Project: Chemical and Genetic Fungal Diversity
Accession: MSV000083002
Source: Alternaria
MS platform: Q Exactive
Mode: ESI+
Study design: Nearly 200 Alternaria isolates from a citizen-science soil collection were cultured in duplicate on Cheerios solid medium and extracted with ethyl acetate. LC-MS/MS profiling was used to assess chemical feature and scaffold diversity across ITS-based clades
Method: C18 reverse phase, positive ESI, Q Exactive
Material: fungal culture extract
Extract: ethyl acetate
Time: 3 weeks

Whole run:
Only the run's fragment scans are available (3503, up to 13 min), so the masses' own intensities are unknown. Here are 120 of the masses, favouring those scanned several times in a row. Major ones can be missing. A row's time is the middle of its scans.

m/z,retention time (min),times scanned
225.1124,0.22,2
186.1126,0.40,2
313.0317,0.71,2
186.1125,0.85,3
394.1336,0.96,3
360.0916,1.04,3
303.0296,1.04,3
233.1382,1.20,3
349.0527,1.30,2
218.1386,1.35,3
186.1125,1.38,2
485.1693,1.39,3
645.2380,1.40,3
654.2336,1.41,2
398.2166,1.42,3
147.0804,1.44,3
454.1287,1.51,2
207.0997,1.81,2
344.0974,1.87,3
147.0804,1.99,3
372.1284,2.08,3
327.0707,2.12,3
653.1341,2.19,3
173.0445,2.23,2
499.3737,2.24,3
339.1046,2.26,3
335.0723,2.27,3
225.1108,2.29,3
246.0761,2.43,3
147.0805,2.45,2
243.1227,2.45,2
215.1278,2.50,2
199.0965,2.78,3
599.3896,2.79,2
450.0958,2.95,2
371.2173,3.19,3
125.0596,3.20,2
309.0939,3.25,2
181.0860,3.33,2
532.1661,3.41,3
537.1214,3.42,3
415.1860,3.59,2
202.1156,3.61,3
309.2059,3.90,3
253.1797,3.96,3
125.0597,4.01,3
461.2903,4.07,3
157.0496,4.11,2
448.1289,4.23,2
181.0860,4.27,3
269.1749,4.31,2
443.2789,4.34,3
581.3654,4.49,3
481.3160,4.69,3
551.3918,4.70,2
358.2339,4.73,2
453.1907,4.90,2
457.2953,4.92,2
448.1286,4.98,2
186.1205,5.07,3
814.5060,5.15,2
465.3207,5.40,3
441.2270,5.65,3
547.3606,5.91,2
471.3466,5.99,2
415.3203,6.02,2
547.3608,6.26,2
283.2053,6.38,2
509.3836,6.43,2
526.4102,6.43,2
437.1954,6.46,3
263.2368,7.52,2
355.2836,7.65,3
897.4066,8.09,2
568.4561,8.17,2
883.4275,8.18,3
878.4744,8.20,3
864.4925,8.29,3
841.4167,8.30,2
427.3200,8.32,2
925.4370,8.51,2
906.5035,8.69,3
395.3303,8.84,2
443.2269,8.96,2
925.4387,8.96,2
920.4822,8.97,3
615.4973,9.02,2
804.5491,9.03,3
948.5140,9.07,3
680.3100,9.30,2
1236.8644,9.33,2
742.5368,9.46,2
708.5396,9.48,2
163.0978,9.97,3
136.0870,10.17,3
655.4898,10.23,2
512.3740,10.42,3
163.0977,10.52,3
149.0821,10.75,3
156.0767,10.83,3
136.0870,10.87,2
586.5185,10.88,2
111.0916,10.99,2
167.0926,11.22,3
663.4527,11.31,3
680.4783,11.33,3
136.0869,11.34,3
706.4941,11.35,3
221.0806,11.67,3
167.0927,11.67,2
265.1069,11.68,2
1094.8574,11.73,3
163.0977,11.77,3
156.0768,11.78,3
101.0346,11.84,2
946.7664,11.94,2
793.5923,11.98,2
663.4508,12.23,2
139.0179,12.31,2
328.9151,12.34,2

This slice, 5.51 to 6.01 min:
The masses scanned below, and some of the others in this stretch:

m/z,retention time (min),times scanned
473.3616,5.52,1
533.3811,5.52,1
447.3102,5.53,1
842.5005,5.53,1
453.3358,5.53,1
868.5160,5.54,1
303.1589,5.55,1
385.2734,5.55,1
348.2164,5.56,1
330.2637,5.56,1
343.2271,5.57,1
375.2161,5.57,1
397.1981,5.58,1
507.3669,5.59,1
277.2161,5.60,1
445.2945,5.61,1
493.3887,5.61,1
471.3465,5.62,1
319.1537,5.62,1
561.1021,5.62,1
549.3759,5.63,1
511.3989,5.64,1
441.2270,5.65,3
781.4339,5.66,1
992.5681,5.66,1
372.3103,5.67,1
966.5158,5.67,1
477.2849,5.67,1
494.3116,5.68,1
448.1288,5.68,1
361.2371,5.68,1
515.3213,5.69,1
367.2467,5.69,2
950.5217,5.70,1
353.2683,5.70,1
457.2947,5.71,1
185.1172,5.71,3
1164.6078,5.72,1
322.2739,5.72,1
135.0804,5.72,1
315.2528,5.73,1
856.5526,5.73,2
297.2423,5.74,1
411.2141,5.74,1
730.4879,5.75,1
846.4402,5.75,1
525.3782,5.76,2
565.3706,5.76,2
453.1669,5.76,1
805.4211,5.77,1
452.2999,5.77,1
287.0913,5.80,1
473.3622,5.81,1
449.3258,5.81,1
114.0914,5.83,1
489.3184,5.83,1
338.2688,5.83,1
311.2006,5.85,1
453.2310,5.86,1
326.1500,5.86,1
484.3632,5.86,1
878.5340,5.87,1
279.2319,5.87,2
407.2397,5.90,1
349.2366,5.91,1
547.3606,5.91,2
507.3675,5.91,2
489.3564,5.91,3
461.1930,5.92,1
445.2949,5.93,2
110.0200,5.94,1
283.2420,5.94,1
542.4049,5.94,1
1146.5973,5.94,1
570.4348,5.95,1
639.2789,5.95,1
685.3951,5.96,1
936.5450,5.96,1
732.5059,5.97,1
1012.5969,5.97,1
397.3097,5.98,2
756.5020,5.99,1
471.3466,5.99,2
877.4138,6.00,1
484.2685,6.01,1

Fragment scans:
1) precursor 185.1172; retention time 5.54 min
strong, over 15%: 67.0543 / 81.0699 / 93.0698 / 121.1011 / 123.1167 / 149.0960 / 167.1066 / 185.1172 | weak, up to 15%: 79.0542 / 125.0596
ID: Likely formula C10H16O3 ([M+H]+, ion C10H17O3+). Confidence 0.94.
Peak formulas, by exact mass: 185.1172 C10H17O3+ (precursor); 167.1066 C10H15O2+ (loss of H2O); 149.0960 C10H13O+ (loss of 2 H2O); 125.0596 C7H9O2+ (loss of C3H8O); 123.1167 C9H15+ (loss of CH2O3); 93.0698 C7H9+ (loss of C3H8O3); 81.0699 C6H9+; 79.0542 C6H7+; 67.0543 C5H7+

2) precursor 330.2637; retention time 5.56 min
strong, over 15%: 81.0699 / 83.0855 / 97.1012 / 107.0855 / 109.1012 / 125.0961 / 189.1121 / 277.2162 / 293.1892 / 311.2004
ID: Likely formula C18H32O4 ([M+NH4]+, ion C18H36NO4+). Confidence 0.93.
Peak formulas, by exact mass: 277.2162 C18H29O2+ (loss of 2 H2O + NH3); 189.1121 C9H17O4+; 125.0961 C8H13O+; 109.1012 C8H13+; 107.0855 C8H11+; 97.1012 C7H13+; 83.0855 C6H11+; 81.0699 C6H9+

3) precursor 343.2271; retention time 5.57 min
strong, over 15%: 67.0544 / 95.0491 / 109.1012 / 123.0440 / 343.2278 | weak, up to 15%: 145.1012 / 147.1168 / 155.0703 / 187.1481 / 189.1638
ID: The ion is C22H31O3+. Confidence 1.00.
Peak formulas, by exact mass: 343.2278 C22H31O3+ (precursor); 189.1638 C14H21+; 187.1481 C14H19+; 155.0703 C8H11O3+; 147.1168 C11H15+; 145.1012 C11H13+; 123.0440 C7H7O2+; 109.1012 C8H13+; 95.0491 C6H7O+; 67.0544 C5H7+

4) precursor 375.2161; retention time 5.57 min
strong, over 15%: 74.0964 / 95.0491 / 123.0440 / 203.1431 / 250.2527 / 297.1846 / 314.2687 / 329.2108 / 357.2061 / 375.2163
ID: Likely formula C22H30O5 ([M+H]+, ion C22H31O5+). Confidence 0.92. Likely class: Prenol lipids.
Peak formulas, by exact mass: 375.2163 C22H31O5+ (precursor); 357.2061 C22H29O4+ (loss of H2O); 329.2108 C21H29O3+ (loss of CH2O2); 297.1846 C20H25O2+ (loss of C2H6O3); 203.1431 C14H19O+; 123.0440 C7H7O2+; 95.0491 C6H7O+

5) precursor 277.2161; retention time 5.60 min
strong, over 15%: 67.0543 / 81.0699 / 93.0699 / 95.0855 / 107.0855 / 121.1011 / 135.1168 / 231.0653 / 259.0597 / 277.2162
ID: The ion is C18H29O2+. Confidence 1.00.
Peak formulas, by exact mass: 277.2162 C18H29O2+ (precursor); 135.1168 C10H15+; 107.0855 C8H11+; 95.0855 C7H11+; 93.0699 C7H9+; 81.0699 C6H9+; 67.0543 C5H7+

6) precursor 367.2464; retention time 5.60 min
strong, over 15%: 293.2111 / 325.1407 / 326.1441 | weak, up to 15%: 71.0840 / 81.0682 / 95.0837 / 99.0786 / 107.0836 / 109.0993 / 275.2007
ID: Ion formula probably C21H35O5+. A better scan would help confirm this. Some main peaks are unassigned, so the spectrum may be mixed.

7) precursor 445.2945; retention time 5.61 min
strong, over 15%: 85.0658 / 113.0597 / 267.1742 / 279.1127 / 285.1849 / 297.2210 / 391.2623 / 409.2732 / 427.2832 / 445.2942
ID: The ion is C27H41O5+. Confidence 1.00.
Peak formulas, by exact mass: 445.2942 C27H41O5+ (precursor); 427.2832 C27H39O4+ (loss of H2O); 409.2732 C27H37O3+ (loss of 2 H2O); 391.2623 C27H35O2+ (loss of 3 H2O); 297.2210 C21H29O+; 285.1849 C19H25O2+; 267.1742 C19H23O+; 113.0597 C6H9O2+

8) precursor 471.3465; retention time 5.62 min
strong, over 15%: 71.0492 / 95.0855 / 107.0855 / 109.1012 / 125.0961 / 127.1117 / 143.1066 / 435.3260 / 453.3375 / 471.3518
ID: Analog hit: Cycloastragenol | CC(C)(O)C1CCC(C)(C2C(O)CC3(C)C4CC(O)C5C(C)(C)C(O)CCC56CC46CCC23C)O1 | [M+H-H2O]+ | delta -2.0157 | -H2. Ion formula C30H47O4+. Treat the relationship as a lead only.
Peak formulas, by exact mass: 471.3518 C30H47O4+ (precursor); 435.3260 C30H43O2+ (loss of 2 H2O); 143.1066 C8H15O2+; 127.1117 C8H15O+; 125.0961 C8H13O+; 109.1012 C8H13+; 107.0855 C8H11+; 95.0855 C7H11+; 71.0492 C4H7O+

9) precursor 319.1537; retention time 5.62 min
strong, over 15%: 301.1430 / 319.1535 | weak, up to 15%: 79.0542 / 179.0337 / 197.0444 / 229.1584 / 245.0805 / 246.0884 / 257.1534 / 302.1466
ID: Likely formula C18H22O5 ([M+H]+, ion C18H23O5+). Confidence 0.94.
Peak formulas, by exact mass: 319.1535 C18H23O5+ (precursor); 301.1430 C18H21O4+ (loss of H2O); 257.1534 C17H21O2+ (loss of CH2O3); 246.0884 C14H14O4+•; 245.0805 C14H13O4+ (loss of C4H10O); 229.1584 C16H21O+ (loss of C2H2O4); 197.0444 C9H9O5+; 179.0337 C9H7O4+; 79.0542 C6H7+

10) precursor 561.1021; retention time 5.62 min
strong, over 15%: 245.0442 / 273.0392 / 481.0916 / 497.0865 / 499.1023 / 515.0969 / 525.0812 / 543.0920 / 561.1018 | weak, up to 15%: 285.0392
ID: The ion is C29H21O12+. Confidence 0.99.
Peak formulas, by exact mass: 561.1018 C29H21O12+ (precursor); 543.0920 C29H19O11+ (loss of H2O); 525.0812 C29H17O10+ (loss of 2 H2O); 515.0969 C28H19O10+ (loss of CH2O2); 499.1023 C28H19O9+ (loss of CH2O3); 497.0865 C28H17O9+ (loss of CH2O2 + H2O); 481.0916 C28H17O8+ (loss of CH4O4); 285.0392 C15H9O6+; 273.0392 C14H9O6+; 245.0442 C13H9O5+

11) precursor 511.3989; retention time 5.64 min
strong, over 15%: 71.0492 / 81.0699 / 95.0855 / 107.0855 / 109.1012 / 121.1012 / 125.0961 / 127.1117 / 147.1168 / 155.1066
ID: Low-mass fragments fit 155.1066 C9H15O2+, 147.1168 C11H15+, 127.1117 C8H15O+, 125.0961 C8H13O+, 109.1012 C8H13+, 107.0855 C8H11+, 95.0855 C7H11+, 81.0699 C6H9+, 71.0492 C4H7O+.

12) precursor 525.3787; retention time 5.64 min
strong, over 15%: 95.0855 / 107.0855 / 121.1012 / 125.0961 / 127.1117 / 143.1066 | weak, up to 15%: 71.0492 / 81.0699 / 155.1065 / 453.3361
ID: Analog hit: Cycloastragenol | CC(C)(O)C1CCC(C)(C2C(O)CC3(C)C4CC(O)C5C(C)(C)C(O)CCC56CC46CCC23C)O1 | [M+H]+ | delta +34.0055 | +H2O2. Ion C30H53O7+, neutral C30H52O7. The formula is firmer than the structure.
Peak formulas, by exact mass: 453.3361 C30H45O3+; 155.1065 C9H15O2+; 143.1066 C8H15O2+; 127.1117 C8H15O+; 125.0961 C8H13O+; 107.0855 C8H11+; 95.0855 C7H11+; 81.0699 C6H9+; 71.0492 C4H7O+

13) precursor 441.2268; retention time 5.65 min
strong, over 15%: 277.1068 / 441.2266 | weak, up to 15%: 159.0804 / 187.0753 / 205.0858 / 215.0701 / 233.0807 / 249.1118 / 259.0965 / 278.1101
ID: The ion is C26H33O6+. Confidence 0.97.
Peak formulas, by exact mass: 441.2266 C26H33O6+ (precursor); 277.1068 C15H17O5+; 259.0965 C15H15O4+; 249.1118 C14H17O4+; 233.0807 C13H13O4+; 215.0701 C13H11O3+; 205.0858 C12H13O3+; 187.0753 C12H11O2+; 159.0804 C11H11O+

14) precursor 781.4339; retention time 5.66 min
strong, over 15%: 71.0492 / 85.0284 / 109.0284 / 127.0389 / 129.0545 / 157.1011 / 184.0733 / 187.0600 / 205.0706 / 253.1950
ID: Likely formula C41H64O14 ([M+H]+, ion C41H65O14+). Confidence 0.81.
Peak formulas, by exact mass: 253.1950 C19H25+; 205.0706 C8H13O6+; 187.0600 C8H11O5+; 157.1011 C12H13+; 129.0545 C6H9O3+; 127.0389 C6H7O3+; 109.0284 C6H5O2+; 85.0284 C4H5O2+; 71.0492 C4H7O+

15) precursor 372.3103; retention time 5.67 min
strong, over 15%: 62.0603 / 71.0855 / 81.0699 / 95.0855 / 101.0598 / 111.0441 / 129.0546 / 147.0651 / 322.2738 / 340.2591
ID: Ion formula probably C21H42NO4+. Confidence 0.78.
Peak formulas, by exact mass: 322.2738 C20H36NO2+; 147.0651 C6H11O4+; 129.0546 C6H9O3+; 111.0441 C6H7O2+; 101.0598 C5H9O2+; 95.0855 C7H11+; 81.0699 C6H9+; 71.0855 C5H11+; 62.0603 C2H8NO+

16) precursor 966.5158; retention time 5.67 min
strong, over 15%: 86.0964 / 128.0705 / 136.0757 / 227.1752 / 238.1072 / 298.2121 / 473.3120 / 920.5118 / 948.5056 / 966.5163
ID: Precursor loses H2O to 948.5056, CH2O2 to 920.5118. Low-mass fragments fit 136.0757 C8H10NO+, 128.0705 C6H10NO2+, 86.0964 C5H12N+. Often a marker: 136.0757 (tyrosine immonium), 86.0964 (leucine or isoleucine immonium); isomers are possible.

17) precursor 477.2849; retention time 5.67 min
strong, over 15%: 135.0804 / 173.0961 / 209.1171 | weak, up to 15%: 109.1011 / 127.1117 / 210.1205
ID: Likely CCCCOCCOCC(O)COc1ccc(C(C)(C)c2ccc(OCC(O)CO)cc2)cc1 (C27H40O7, [M+H]+). Confidence 0.72.
Candidates for C27H40O7 [M+H]+, with the chance of each: CCCCOCCOCC(O)COc1ccc(C(C)(C)c2ccc(OCC(O)CO)cc2)cc1, p=72%; not listed, p=28%
Peak formulas, by exact mass: 209.1171 C12H17O3+ (piece *C(C)(C)c1ccc(OCC(O)CO)cc1); 173.0961 C12H13O+; 135.0804 C9H11O+; 127.1117 C8H15O+; 109.1011 C8H13+

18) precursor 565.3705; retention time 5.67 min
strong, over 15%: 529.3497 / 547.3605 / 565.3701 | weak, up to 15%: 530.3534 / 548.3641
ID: Likely formula C30H54O8 ([M+Na]+, ion C30H54NaO8+). Confidence 0.85.
Peak formulas, by exact mass: 565.3701 C30H54NaO8+ (precursor); 547.3605 C30H52NaO7+ (loss of H2O)

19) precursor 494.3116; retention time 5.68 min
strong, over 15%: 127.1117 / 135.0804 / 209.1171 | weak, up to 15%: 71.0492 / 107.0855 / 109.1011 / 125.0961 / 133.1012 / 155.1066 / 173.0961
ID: Comes out with scan 17, and the two masses fit one molecule, C27H40O7, as [M+H]+ there and [M+NH4]+ here. The ion is then C27H44NO7+.
Peak formulas, by exact mass: 209.1171 C12H17O3+; 173.0961 C12H13O+; 155.1066 C9H15O2+; 135.0804 C9H11O+; 133.1012 C10H13+; 127.1117 C8H15O+; 125.0961 C8H13O+; 109.1011 C8H13+; 107.0855 C8H11+; 71.0492 C4H7O+

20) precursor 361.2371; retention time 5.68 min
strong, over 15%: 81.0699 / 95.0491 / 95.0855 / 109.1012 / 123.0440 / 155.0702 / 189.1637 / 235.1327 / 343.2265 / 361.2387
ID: The ion is C22H33O4+. Confidence 1.00.
Peak formulas, by exact mass: 361.2387 C22H33O4+ (precursor); 343.2265 C22H31O3+ (loss of H2O); 235.1327 C14H19O3+; 189.1637 C14H21+; 155.0702 C8H11O3+; 123.0440 C7H7O2+; 109.1012 C8H13+; 95.0855 C7H11+; 95.0491 C6H7O+; 81.0699 C6H9+

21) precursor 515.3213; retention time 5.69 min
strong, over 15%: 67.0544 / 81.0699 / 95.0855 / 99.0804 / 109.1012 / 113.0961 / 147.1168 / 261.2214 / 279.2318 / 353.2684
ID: Ion formula probably C27H47O9+. Confidence 0.59.
Peak formulas, by exact mass: 353.2684 C21H37O4+; 279.2318 C18H31O2+; 261.2214 C18H29O+; 147.1168 C11H15+; 113.0961 C7H13O+; 109.1012 C8H13+; 99.0804 C6H11O+; 95.0855 C7H11+; 81.0699 C6H9+; 67.0544 C5H7+

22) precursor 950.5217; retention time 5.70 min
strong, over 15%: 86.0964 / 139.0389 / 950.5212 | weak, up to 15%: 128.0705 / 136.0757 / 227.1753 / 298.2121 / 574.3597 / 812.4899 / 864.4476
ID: Low-mass fragments fit 139.0389 C7H7O3+, 136.0757 C8H10NO+, 128.0705 C6H10NO2+, 86.0964 C5H12N+. Often a marker: 86.0964 (leucine or isoleucine immonium); isomers are possible.

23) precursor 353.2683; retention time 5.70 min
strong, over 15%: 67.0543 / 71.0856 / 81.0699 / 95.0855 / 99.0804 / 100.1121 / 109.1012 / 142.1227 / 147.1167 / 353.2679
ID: The ion is C21H37O4+. Confidence 1.00.
Peak formulas, by exact mass: 353.2679 C21H37O4+ (precursor); 147.1167 C11H15+; 109.1012 C8H13+; 99.0804 C6H11O+; 95.0855 C7H11+; 81.0699 C6H9+; 71.0856 C5H11+; 67.0543 C5H7+

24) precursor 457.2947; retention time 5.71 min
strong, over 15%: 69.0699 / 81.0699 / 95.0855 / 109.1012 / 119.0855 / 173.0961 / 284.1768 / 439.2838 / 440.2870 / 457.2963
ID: The ion is C28H41O5+. Confidence 0.99.
Peak formulas, by exact mass: 457.2963 C28H41O5+ (precursor); 439.2838 C28H39O4+ (loss of H2O); 284.1768 C19H24O2+•; 173.0961 C12H13O+; 119.0855 C9H11+; 109.1012 C8H13+; 95.0855 C7H11+; 81.0699 C6H9+; 69.0699 C5H9+

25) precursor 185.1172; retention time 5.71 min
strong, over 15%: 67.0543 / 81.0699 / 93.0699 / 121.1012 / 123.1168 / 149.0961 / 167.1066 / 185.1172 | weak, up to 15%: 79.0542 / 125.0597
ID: Likely formula C10H16O3 ([M+H]+, ion C10H17O3+). Confidence 0.94.
Peak formulas, by exact mass: 185.1172 C10H17O3+ (precursor); 167.1066 C10H15O2+ (loss of H2O); 149.0961 C10H13O+ (loss of 2 H2O); 125.0597 C7H9O2+ (loss of C3H8O); 123.1168 C9H15+ (loss of CH2O3); 93.0699 C7H9+ (loss of C3H8O3); 81.0699 C6H9+; 79.0542 C6H7+; 67.0543 C5H7+

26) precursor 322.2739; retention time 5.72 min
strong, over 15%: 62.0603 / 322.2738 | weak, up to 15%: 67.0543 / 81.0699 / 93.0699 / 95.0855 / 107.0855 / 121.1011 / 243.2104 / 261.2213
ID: The ion is C20H36NO2+. Confidence 1.00.
Peak formulas, by exact mass: 322.2738 C20H36NO2+ (precursor); 261.2213 C18H29O+ (loss of C2H7NO); 243.2104 C18H27+; 107.0855 C8H11+; 95.0855 C7H11+; 93.0699 C7H9+; 81.0699 C6H9+; 67.0543 C5H7+; 62.0603 C2H8NO+

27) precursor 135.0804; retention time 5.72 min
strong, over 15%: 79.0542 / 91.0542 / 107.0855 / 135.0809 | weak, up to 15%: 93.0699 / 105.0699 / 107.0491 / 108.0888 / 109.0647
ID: The ion is C9H11O+. Confidence 1.00. Likely class: Benzene and substituted derivatives.
Peak formulas, by exact mass: 135.0809 C9H11O+ (precursor); 109.0647 C7H9O+ (loss of C2H2); 107.0855 C8H11+ (loss of CO); 107.0491 C7H7O+ (loss of C2H4); 105.0699 C8H9+ (loss of CH2O); 93.0699 C7H9+ (loss of C2H2O); 91.0542 C7H7+ (loss of C2H4O); 79.0542 C6H7+ (loss of C3H4O)

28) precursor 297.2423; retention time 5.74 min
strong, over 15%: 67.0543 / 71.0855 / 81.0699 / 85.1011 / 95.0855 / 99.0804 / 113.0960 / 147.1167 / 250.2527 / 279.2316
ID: The ion is C18H33O3+. Confidence 1.00.
Peak formulas, by exact mass: 279.2316 C18H31O2+ (loss of H2O); 147.1167 C11H15+; 113.0960 C7H13O+; 99.0804 C6H11O+; 95.0855 C7H11+; 85.1011 C6H13+; 81.0699 C6H9+; 71.0855 C5H11+; 67.0543 C5H7+

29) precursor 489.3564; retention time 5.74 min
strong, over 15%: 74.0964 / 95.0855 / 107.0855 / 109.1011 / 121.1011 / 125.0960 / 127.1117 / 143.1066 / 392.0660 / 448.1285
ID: The ion is C30H49O5+. Confidence 1.00.
Peak formulas, by exact mass: 143.1066 C8H15O2+; 127.1117 C8H15O+; 125.0960 C8H13O+; 109.1011 C8H13+; 107.0855 C8H11+; 95.0855 C7H11+

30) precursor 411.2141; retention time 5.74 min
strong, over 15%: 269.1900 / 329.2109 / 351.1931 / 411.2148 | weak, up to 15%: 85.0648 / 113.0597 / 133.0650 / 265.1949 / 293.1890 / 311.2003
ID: Likely formula C23H32O5 ([M+Na]+, ion C23H32NaO5+). Confidence 0.99.
Peak formulas, by exact mass: 411.2148 C23H32NaO5+ (precursor); 351.1931 C21H28NaO3+ (loss of C2H4O2); 329.2109 C21H29O3+ (loss of C2H3NaO2); 311.2003 C21H27O2+; 293.1890 C21H25O+; 269.1900 C19H25O+; 265.1949 C20H25+; 133.0650 C9H9O+; 113.0597 C6H9O2+; 85.0648 C5H9O+

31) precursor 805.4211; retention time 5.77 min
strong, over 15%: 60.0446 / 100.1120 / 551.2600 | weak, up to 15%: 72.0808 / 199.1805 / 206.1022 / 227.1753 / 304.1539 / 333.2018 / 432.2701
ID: Low-mass fragments fit 100.1120 C6H14N+, 72.0808 C4H10N+, 60.0446 C2H6NO+.

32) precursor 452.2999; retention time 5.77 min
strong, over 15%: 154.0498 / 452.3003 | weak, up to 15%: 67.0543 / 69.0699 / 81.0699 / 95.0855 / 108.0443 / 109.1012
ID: Ion formula probably C25H42NO6+. Confidence 0.63.
Peak formulas, by exact mass: 452.3003 C25H42NO6+ (precursor); 154.0498 C7H8NO3+; 109.1012 C8H13+; 108.0443 C6H6NO+; 95.0855 C7H11+; 81.0699 C6H9+; 69.0699 C5H9+; 67.0543 C5H7+

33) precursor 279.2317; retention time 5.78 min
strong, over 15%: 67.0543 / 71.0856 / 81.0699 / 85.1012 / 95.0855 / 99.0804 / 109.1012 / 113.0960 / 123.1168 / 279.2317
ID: The ion is C18H31O2+. Confidence 1.00.
Peak formulas, by exact mass: 279.2317 C18H31O2+ (precursor); 123.1168 C9H15+; 113.0960 C7H13O+; 109.1012 C8H13+; 99.0804 C6H11O+; 95.0855 C7H11+; 85.1012 C6H13+; 81.0699 C6H9+; 71.0856 C5H11+; 67.0543 C5H7+

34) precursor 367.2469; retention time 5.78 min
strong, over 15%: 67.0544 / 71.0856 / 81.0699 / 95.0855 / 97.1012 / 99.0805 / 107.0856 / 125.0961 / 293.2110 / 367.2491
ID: The ion is C21H35O5+. Confidence 0.96.
Peak formulas, by exact mass: 367.2491 C21H35O5+ (precursor); 293.2110 C18H29O3+ (loss of C3H6O2); 125.0961 C8H13O+; 107.0856 C8H11+; 99.0805 C6H11O+; 97.1012 C7H13+; 95.0855 C7H11+; 81.0699 C6H9+; 71.0856 C5H11+; 67.0544 C5H7+

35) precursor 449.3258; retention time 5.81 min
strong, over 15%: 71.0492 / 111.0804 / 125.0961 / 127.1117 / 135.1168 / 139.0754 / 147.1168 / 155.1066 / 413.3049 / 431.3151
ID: The ion is C27H45O5+. Confidence 0.93.
Peak formulas, by exact mass: 431.3151 C27H43O4+ (loss of H2O); 413.3049 C27H41O3+ (loss of 2 H2O); 155.1066 C9H15O2+; 147.1168 C11H15+; 139.0754 C8H11O2+; 135.1168 C10H15+; 127.1117 C8H15O+; 125.0961 C8H13O+; 111.0804 C7H11O+; 71.0492 C4H7O+

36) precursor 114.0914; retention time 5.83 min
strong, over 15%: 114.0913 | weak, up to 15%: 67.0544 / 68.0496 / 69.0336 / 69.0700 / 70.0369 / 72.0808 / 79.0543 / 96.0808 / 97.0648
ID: The ion is C6H12NO+. Confidence 1.00.
Peak formulas, by exact mass: 114.0913 C6H12NO+ (precursor); 97.0648 C6H9O+ (loss of NH3); 96.0808 C6H10N+ (loss of H2O); 79.0543 C6H7+ (loss of H2O + NH3); 72.0808 C4H10N+ (loss of C2H2O); 69.0700 C5H9+ (loss of CH3NO); 69.0336 C4H5O+ (loss of C2H7N); 68.0496 C4H6N+ (loss of C2H6O); 67.0544 C5H7+ (loss of CH5NO)

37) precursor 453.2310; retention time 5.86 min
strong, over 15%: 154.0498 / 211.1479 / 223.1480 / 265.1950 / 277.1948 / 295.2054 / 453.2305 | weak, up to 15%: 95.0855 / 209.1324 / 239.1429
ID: Low-mass fragments fit 154.0498 C7H8NO3+, 95.0855 C7H11+.

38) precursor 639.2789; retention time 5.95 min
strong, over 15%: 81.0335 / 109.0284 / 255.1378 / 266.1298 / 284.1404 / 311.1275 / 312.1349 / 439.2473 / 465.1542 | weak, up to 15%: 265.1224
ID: Ranked ion formulas (unconfirmed): C35H43O11+, score 0.74. The first would be C35H42O11 as [M+H]+. If C35H43O11+: fragments: 465.1542 C26H25O8+, 439.2473 C27H35O5+, 311.1275 C19H19O4+, 265.1224 C18H17O2+, 255.1378 C17H19O2+, 109.0284 C6H5O2+, 81.0335 C5H5O+.

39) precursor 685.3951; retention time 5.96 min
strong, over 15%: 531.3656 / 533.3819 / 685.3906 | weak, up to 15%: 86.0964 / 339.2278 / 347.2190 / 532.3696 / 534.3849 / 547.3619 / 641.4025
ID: Low-mass fragments fit 86.0964 C5H12N+. Often a marker: 86.0964 (leucine or isoleucine immonium); isomers are possible.

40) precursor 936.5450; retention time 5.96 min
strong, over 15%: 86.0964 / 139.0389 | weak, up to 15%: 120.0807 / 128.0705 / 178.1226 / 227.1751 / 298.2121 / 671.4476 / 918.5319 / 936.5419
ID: Low-mass fragments fit 139.0389 C7H7O3+, 128.0705 C6H10NO2+, 120.0807 C8H10N+, 86.0964 C5H12N+. Often a marker: 86.0964 (leucine or isoleucine immonium); isomers are possible.

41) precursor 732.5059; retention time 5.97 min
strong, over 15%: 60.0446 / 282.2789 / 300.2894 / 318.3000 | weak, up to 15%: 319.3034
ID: Low-mass fragments fit 60.0446 C2H6NO+. Ranked ion formulas (unconfirmed): C42H70NO9+, score 0.13.

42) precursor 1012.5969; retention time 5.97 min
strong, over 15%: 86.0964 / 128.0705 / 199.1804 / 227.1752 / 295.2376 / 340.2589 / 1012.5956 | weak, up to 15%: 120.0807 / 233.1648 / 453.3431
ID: Low-mass fragments fit 128.0705 C6H10NO2+, 120.0807 C8H10N+, 86.0964 C5H12N+. Often a marker: 86.0964 (leucine or isoleucine immonium); isomers are possible.

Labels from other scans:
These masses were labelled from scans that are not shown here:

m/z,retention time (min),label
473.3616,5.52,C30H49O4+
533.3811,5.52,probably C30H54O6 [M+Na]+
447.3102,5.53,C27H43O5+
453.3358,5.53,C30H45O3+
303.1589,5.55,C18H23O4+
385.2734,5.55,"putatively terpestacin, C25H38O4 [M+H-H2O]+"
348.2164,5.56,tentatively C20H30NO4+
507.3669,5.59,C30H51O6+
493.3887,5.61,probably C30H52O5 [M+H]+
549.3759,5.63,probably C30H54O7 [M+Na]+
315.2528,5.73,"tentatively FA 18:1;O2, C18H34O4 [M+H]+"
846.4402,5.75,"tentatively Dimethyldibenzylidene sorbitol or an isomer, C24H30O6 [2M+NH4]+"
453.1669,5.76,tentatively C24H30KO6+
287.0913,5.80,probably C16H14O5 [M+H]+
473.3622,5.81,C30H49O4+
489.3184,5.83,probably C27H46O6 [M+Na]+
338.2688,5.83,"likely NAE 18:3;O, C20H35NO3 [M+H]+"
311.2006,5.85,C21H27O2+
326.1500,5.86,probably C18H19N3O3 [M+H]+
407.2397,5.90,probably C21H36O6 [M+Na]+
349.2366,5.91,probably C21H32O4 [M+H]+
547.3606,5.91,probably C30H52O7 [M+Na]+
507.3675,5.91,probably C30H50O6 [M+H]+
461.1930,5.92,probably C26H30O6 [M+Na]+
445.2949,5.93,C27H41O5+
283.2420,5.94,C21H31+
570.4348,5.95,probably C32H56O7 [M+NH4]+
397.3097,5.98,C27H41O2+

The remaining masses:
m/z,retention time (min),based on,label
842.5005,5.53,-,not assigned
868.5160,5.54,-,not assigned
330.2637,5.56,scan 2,probably C18H32O4 [M+NH4]+
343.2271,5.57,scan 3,C22H31O3+
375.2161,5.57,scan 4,probably C22H30O5 [M+H]+
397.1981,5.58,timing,probably [M+Na]+ of the molecule that gives 375.2161 (C22H30O5)
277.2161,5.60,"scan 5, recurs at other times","C18H29O2+ (perhaps background, or a peak's tail)"
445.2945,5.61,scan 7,C27H41O5+
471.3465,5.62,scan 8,C30H47O4+
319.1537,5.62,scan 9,probably C18H22O5 [M+H]+
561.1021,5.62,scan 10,C29H21O12+
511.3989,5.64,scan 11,not assigned
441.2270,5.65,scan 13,C26H33O6+
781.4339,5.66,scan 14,probably C41H64O14 [M+H]+
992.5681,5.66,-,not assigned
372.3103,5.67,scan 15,tentatively C21H42NO4+
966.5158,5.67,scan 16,not assigned
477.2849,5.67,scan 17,"likely CCCCOCCOCC(O)COc1ccc(C(C)(C)c2ccc(OCC(O)CO)cc2)cc1, C27H40O7 [M+H]+, usually a lab contaminant"
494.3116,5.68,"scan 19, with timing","probably [M+NH4]+ of the molecule that gives 477.2849 (C27H40O7), usually a lab contaminant"
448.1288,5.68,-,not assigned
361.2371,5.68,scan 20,C22H33O4+
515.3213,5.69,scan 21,tentatively C27H47O9+
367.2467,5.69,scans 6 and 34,tentatively C21H35O5+ (the spectrum may be mixed)
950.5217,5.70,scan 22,not assigned
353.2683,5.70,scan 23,C21H37O4+
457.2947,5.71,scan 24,C28H41O5+
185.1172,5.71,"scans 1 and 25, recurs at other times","probably C10H16O3 [M+H]+ (perhaps background, or a peak's tail)"
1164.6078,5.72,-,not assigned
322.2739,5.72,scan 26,C20H36NO2+
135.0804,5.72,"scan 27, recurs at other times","C9H11O+ (perhaps background, or a peak's tail)"
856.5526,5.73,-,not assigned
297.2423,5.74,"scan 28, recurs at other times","C18H33O3+ (perhaps background, or a peak's tail)"
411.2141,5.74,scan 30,probably C23H32O5 [M+Na]+
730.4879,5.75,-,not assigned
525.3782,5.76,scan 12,probably C30H52O7 [M+H]+
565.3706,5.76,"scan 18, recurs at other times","probably C30H54O8 [M+Na]+ (perhaps background, or a peak's tail)"
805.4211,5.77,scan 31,not assigned
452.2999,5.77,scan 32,tentatively C25H42NO6+
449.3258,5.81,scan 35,C27H45O5+
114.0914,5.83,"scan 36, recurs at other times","C6H12NO+ (perhaps background, or a peak's tail)"
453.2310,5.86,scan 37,not assigned
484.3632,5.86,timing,probably [M+NH4]+ of the molecule that gives 489.3184 (C27H46O6)
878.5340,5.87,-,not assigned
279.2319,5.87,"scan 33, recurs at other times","C18H31O2+ (perhaps background, or a peak's tail)"
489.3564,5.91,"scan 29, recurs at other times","C30H49O5+ (perhaps background, or a peak's tail)"
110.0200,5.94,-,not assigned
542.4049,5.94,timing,probably [M+NH4]+ of the molecule that gives 547.3606 (C30H52O7)
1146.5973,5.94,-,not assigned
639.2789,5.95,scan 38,not assigned
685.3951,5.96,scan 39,not assigned
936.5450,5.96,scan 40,not assigned
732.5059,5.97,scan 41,not assigned
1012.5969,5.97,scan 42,not assigned
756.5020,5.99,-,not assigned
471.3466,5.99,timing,probably [M+H-2H2O]+ of the molecule that gives 507.3675 (C30H50O6)
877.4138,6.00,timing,probably [2M+H]+ of the molecule that gives 461.1930 (C26H30O6)
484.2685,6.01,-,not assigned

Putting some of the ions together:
- At 5.57 min, 2 masses probably come from one molecule, C22H30O5: 375.2161 [M+H]+ and 397.1981 [M+Na]+.
- At 5.67 min, 2 masses probably come from one molecule, likely CCCCOCCOCC(O)COc1ccc(C(C)(C)c2ccc(OCC(O)CO)cc2)cc1 (C27H40O7), usually a lab contaminant: 477.2849 [M+H]+ and 494.3116 [M+NH4]+.
- At 5.83 min, 2 masses probably come from one molecule, C27H46O6: 489.3184 [M+Na]+ and 484.3632 [M+NH4]+.
- At 5.91 min, 2 masses probably come from one molecule, C30H52O7: 547.3606 [M+Na]+ and 542.4049 [M+NH4]+.
- At 5.91 min, 2 masses probably come from one molecule, C30H50O6: 507.3675 [M+H]+ and 471.3466 [M+H-2H2O]+.
- At 5.92 min, 2 masses probably come from one molecule, C26H30O6: 461.1930 [M+Na]+ and 877.4138 [2M+H]+.